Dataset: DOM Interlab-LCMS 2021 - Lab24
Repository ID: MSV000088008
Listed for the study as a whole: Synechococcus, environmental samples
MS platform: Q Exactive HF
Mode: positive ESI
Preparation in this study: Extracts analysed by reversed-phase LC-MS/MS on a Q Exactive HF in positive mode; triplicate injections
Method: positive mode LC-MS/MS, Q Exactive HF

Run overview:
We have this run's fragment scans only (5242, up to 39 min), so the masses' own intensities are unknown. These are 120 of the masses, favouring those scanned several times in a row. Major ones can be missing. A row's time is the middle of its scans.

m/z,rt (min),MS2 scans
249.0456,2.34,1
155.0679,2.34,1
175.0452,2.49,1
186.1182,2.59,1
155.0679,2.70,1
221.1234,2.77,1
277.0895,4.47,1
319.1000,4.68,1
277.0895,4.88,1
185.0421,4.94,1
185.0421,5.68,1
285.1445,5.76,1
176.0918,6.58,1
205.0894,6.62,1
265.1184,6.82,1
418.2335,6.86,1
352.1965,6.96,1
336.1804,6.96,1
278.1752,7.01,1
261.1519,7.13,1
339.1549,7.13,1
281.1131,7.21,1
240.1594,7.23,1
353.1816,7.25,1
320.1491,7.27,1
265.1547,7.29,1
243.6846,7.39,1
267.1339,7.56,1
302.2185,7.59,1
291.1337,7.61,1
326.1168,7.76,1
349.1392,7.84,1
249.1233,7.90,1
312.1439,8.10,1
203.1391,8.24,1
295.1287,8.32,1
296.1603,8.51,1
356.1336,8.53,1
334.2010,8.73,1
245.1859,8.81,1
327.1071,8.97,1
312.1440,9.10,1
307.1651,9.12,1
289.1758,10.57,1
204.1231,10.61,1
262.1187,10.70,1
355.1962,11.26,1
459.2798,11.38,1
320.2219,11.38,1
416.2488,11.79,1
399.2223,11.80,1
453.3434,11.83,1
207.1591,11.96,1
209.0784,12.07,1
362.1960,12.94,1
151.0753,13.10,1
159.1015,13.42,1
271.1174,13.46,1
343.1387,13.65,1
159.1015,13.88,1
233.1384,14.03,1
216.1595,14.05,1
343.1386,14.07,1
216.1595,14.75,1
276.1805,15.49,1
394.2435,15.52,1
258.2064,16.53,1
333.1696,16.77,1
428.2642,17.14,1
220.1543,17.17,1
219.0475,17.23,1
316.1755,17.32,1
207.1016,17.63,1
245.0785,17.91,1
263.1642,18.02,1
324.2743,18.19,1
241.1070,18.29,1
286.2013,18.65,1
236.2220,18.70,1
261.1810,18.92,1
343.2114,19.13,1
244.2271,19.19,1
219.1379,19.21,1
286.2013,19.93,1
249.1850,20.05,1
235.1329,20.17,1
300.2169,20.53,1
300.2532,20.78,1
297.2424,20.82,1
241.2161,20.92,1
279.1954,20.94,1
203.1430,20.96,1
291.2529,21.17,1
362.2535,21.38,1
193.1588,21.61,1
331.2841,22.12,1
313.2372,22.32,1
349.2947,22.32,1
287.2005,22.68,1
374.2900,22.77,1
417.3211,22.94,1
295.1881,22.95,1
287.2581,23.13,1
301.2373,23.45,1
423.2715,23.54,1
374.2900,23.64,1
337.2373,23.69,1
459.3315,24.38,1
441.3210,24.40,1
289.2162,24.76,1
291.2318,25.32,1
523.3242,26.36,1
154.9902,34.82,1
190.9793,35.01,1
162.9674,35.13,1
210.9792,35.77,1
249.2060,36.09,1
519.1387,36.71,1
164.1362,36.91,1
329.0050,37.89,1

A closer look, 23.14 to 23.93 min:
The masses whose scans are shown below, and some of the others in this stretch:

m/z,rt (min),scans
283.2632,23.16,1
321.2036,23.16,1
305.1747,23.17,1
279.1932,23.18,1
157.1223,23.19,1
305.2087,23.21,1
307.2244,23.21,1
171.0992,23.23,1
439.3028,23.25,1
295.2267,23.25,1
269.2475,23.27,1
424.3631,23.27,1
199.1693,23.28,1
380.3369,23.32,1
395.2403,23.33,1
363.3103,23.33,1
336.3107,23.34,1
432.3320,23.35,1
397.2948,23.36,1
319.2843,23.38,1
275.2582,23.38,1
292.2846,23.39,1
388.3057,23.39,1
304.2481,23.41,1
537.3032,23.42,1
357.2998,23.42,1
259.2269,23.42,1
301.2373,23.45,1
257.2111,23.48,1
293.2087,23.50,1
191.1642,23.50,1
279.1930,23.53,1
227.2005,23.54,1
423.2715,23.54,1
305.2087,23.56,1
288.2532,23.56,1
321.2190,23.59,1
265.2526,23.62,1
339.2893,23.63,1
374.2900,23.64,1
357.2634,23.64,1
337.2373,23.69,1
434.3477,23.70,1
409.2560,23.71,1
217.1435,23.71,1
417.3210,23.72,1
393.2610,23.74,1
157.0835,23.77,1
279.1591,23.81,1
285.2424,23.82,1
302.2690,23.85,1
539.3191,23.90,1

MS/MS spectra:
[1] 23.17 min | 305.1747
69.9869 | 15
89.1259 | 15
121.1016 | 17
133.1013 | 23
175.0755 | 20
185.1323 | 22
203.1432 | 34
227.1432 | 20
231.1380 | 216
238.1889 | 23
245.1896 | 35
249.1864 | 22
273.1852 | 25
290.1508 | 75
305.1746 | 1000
The ion is C18H25O4+.

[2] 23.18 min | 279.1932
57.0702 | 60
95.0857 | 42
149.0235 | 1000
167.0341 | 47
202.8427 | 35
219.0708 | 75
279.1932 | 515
The ion is C15H28NaO3+. Another ion of the same compound would help confirm this.

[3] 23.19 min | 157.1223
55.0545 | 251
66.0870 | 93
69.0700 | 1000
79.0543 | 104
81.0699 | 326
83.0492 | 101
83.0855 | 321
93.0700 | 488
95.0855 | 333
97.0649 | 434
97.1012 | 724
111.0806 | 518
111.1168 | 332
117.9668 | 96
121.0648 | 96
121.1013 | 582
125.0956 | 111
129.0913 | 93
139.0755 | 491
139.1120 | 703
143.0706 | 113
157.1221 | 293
Likely formula C9H16O2 ([M+H]+, ion C9H17O2+). Class: Lactones.
Possible structures for C9H16O2 [M+H]+ (probability): Hept-trans-2-en-1-yl acetate, CCCCC=CCOC(C)=O: 3%; hex-2-en-1-yl propanoate, CCCC=CCOC(=O)CC: 3%; Delta-nonalactone, CCCCC1CCCC(=O)O1: 3%; Allyl hexanoate, C=CCOC(=O)CCCCC: 3%; none of these: 88%

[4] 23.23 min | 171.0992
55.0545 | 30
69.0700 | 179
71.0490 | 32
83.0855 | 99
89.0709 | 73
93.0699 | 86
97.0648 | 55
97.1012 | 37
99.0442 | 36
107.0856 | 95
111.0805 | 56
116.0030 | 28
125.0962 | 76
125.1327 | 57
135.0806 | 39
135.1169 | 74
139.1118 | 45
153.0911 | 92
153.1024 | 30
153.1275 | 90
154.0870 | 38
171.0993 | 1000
Small ions: 99.0442 C5H7O2+, 97.0648 C6H9O+.

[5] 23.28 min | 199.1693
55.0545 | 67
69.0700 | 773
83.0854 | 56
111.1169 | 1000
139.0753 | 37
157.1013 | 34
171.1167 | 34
Assigned product ions: 111.1169 C8H15+, 83.0854 C6H11+, 69.0700 C5H9+, 55.0545 C4H7+. The ion is C12H23O2+.
Possible structures for C12H24O3 [M+H-H2O]+ (probability): CC(C)C(=O)OCC(C)(C)C(O)C(C)C: 16%; none of these: 84%

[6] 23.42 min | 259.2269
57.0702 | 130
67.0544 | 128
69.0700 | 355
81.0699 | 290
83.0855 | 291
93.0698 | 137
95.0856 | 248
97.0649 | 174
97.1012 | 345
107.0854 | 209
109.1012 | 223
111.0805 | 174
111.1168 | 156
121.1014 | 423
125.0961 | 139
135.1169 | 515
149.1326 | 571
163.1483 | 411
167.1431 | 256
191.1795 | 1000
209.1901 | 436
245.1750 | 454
Fragment formulas: 209.1901 C14H25O+, 191.1795 C14H23+, 135.1169 C10H15+, 121.1014 C9H13+. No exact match. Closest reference: Methyl 12-hydroxyoctadecanoate, CCCCCCC(O)CCCCCCCCCCC(=O)OC ([M+H]+ 315.2894), shifted by -56.0626 (-C4H8). That gives C15H30O3 ([M+H]+). Treat the relationship as a lead only.

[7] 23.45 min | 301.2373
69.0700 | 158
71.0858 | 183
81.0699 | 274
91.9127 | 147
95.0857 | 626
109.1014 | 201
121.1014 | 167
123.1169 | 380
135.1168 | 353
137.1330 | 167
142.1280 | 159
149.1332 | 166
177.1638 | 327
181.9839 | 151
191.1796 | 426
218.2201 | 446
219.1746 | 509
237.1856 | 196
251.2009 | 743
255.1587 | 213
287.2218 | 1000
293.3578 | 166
Likely formula C17H32O4 ([M+H]+, ion C17H33O4+).

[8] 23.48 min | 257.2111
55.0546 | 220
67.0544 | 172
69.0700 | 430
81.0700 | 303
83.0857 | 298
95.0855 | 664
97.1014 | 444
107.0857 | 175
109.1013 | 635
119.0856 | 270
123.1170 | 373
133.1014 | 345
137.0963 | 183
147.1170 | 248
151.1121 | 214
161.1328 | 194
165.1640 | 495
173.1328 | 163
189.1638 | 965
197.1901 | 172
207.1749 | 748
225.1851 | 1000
Likely formula C15H28O3 ([M+H]+, ion C15H29O3+).

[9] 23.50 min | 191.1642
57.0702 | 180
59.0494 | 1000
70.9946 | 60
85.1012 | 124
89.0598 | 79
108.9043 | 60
Assigned product ions: 89.0598 C4H9O2+, 85.1012 C6H13+, 59.0494 C3H7O+, 57.0702 C4H9+. Likely formula C10H22O3 ([M+H]+, ion C10H23O3+).

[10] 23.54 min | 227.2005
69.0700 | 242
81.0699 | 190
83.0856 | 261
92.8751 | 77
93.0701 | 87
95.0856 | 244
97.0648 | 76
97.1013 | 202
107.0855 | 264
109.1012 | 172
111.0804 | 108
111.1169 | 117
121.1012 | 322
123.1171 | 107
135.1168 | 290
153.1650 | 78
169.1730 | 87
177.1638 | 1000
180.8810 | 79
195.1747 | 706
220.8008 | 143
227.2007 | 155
Fragments: 195.1747 C13H23O+, 177.1638 C13H21+, 121.1012 C9H13+. The ion is C14H27O2+. Class: Fatty Acyls.

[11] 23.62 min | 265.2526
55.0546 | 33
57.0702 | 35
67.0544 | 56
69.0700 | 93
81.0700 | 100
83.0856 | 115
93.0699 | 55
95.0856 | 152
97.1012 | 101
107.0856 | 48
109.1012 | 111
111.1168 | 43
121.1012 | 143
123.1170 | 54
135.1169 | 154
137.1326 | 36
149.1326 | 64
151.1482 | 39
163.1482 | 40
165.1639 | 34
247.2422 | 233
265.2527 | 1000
The ion is C18H33O+.

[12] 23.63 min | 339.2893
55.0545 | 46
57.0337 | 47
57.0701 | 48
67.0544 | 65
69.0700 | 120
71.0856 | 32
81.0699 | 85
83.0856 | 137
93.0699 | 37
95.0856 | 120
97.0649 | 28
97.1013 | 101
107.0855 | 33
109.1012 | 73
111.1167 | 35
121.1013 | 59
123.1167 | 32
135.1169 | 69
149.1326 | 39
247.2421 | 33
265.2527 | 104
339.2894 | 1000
Assigned ions: 265.2527 C18H33O+, 95.0856 C7H11+, 83.0856 C6H11+, 69.0700 C5H9+. The ion is C21H39O3+.

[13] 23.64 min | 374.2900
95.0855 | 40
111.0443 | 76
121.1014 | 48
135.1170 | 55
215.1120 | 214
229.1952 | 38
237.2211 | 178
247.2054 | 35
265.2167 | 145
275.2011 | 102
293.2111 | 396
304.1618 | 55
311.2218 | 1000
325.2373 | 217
Likely formula C20H36O5 ([M+NH4]+, ion C20H40NO5+).

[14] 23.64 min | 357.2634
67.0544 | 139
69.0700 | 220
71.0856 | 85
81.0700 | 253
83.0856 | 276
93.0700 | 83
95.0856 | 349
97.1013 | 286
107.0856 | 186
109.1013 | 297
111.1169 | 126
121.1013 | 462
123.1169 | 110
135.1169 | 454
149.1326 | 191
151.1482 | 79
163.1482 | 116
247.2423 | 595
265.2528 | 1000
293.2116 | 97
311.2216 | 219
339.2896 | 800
Assigned ions: 265.2528 C18H33O+, 247.2423 C18H31+, 135.1169 C10H15+, 121.1013 C9H13+, 109.1013 C8H13+, 95.0856 C7H11+. Likely formula C20H36O5 ([M+H]+, ion C20H37O5+).

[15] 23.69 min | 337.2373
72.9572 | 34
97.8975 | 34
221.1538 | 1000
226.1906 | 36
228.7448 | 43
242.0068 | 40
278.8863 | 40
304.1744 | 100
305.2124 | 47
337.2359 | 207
The ion is C20H33O4+.

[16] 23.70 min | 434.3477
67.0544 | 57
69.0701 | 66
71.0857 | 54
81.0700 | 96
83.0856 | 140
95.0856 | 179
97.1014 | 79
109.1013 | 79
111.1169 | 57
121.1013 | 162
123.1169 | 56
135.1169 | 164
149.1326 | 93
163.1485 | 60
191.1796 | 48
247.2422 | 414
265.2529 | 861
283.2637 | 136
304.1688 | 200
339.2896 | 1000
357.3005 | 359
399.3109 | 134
Likely formula C23H44O6 ([M+NH4]+, ion C23H48NO6+).

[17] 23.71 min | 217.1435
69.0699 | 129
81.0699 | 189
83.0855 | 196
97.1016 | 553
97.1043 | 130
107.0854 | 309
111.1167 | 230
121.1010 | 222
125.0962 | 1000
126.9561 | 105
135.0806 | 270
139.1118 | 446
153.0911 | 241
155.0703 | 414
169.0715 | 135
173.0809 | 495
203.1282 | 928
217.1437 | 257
Likely formula C11H20O4 ([M+H]+, ion C11H21O4+).

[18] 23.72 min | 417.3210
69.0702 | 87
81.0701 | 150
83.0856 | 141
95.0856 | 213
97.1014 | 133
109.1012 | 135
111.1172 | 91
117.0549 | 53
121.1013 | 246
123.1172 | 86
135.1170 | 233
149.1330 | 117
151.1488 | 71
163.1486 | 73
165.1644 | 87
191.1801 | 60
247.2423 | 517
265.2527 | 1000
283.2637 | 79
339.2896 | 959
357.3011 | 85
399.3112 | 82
Elutes with scan 16, and together they fit one molecule, C23H44O6, as [M+NH4]+ there and [M+H]+ here. That would make the ion C23H45O6+.

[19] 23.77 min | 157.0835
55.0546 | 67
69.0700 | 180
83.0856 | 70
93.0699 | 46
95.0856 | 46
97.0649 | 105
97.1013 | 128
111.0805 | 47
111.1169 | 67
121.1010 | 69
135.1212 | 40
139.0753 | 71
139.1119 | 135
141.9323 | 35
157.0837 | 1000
Fragment formulas: 97.0649 C6H9O+, 83.0856 C6H11+, 69.0700 C5H9+, 55.0546 C4H7+. Likely formula C6H14O3 ([M+Na]+, ion C6H14NaO3+).

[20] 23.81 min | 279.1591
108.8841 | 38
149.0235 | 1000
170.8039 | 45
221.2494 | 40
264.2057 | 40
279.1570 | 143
Likely formula C16H22O4 ([M+H]+, ion C16H23O4+). Class: Benzene and substituted derivatives.
Possible structures for C16H22O4 [M+H]+ (probability): Dibutyl phthalate, CCCCOC(=O)c1ccccc1C(=O)OCCCC: 26%; Octyl hydrogen phthalate, CCCCCCCCOC(=O)c1ccccc1C(=O)O: 6%; Diisobutyl phthalate, CC(C)COC(=O)c1ccccc1C(=O)OCC(C)C: 5%; none of these: 63%

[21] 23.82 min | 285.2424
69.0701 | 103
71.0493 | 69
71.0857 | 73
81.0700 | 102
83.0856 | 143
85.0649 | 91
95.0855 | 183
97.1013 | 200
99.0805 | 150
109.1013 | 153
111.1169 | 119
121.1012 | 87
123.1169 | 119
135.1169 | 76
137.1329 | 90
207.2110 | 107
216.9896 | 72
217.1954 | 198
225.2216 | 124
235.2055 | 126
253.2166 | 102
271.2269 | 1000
Fragment formulas: 271.2269 C16H31O3+, 217.1954 C16H25+, 109.1013 C8H13+, 99.0805 C6H11O+, 97.1013 C7H13+, 95.0855 C7H11+. The ion is C17H33O3+.

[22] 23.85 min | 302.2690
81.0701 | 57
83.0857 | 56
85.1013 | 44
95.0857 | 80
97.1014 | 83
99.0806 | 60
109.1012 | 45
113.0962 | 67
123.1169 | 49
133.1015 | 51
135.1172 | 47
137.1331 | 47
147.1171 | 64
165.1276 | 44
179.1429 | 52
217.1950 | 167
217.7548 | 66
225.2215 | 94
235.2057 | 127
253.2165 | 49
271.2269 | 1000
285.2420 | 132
The ion is C17H36NO3+.

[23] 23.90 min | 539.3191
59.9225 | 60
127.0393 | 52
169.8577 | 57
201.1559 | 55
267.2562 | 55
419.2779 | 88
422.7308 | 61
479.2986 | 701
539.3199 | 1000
Likely formula C27H48O9 ([M+Na]+, ion C27H48NaO9+).

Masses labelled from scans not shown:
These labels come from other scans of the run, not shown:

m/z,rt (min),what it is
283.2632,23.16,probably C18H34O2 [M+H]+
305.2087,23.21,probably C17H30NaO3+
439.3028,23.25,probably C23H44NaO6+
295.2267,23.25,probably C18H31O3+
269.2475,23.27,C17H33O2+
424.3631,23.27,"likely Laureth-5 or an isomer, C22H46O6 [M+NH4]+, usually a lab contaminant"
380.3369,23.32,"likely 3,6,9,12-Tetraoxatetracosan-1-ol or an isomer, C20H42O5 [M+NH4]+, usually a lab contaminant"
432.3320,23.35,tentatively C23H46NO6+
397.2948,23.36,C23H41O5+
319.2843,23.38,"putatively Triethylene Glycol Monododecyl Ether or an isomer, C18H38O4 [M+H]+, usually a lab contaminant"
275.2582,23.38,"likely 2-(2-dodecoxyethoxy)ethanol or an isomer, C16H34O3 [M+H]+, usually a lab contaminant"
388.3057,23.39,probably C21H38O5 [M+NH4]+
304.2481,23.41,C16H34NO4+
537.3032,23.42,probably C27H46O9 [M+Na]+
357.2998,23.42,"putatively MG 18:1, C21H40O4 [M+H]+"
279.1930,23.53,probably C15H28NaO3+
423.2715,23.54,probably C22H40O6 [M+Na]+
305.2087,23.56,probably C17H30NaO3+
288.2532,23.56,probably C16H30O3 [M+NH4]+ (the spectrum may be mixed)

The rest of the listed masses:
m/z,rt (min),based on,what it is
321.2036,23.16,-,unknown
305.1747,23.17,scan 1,C18H25O4+
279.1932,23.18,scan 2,probably C15H28NaO3+
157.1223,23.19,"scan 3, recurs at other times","probably C9H16O2 [M+H]+ (perhaps background, or a peak's tail)"
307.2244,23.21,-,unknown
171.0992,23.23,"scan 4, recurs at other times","unknown (perhaps background, or a peak's tail)"
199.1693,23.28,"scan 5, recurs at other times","C12H23O2+ (perhaps background, or a peak's tail)"
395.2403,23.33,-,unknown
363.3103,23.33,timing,"probably [M+H]+ of the molecule that gives 380.3369 (likely 3,6,9,12-Tetraoxatetracosan-1-ol or an isomer), usually a lab contaminant"
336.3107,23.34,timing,"probably [M+NH4]+ of the molecule that gives 319.2843 (putatively Triethylene Glycol Monododecyl Ether or an isomer), usually a lab contaminant"
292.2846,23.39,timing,"probably [M+NH4]+ of the molecule that gives 275.2582 (likely 2-(2-dodecoxyethoxy)ethanol or an isomer), usually a lab contaminant"
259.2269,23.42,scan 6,probably C15H30O3 [M+H]+
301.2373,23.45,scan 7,probably C17H32O4 [M+H]+
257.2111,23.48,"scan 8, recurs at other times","probably C15H28O3 [M+H]+ (perhaps background, or a peak's tail)"
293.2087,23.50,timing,probably [M+Na]+ of the molecule that gives 288.2532 (C16H30O3)
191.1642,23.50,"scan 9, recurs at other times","probably C10H22O3 [M+H]+ (perhaps background, or a peak's tail)"
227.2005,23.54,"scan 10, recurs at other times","C14H27O2+ (perhaps background, or a peak's tail)"
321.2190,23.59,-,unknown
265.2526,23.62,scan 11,C18H33O+
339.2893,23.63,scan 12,C21H39O3+
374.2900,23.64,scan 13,probably C20H36O5 [M+NH4]+
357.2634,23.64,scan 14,probably C20H36O5 [M+H]+
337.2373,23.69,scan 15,C20H33O4+
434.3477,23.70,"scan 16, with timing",probably [M+NH4]+ of the molecule that gives 417.3210 (C23H44O6)
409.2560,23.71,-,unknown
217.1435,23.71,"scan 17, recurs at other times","probably C11H20O4 [M+H]+ (perhaps background, or a peak's tail)"
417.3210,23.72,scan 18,probably C23H44O6 [M+H]+
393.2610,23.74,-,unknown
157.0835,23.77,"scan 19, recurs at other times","probably C6H14O3 [M+Na]+ (perhaps background, or a peak's tail)"
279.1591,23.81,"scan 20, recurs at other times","probably C16H22O4 [M+H]+ (perhaps background, or a peak's tail)"
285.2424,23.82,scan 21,C17H33O3+
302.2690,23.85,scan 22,C17H36NO3+
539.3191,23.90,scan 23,probably C27H48O9 [M+Na]+

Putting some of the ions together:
- At 23.32 min, 2 masses probably come from one molecule, likely 3,6,9,12-Tetraoxatetracosan-1-ol or an isomer (C20H42O5), usually a lab contaminant: 380.3369 [M+NH4]+ and 363.3103 [M+H]+.
- At 23.38 min, 2 masses probably come from one molecule, putatively Triethylene Glycol Monododecyl Ether or an isomer (C18H38O4), usually a lab contaminant: 319.2843 [M+H]+ and 336.3107 [M+NH4]+.
- At 23.38 min, 2 masses probably come from one molecule, likely 2-(2-dodecoxyethoxy)ethanol or an isomer (C16H34O3), usually a lab contaminant: 275.2582 [M+H]+ and 292.2846 [M+NH4]+.
- At 23.56 min, 2 masses probably come from one molecule, C16H30O3: 288.2532 [M+NH4]+ and 293.2087 [M+Na]+.
- At 23.72 min, 2 masses probably come from one molecule, C23H44O6: 417.3210 [M+H]+ and 434.3477 [M+NH4]+.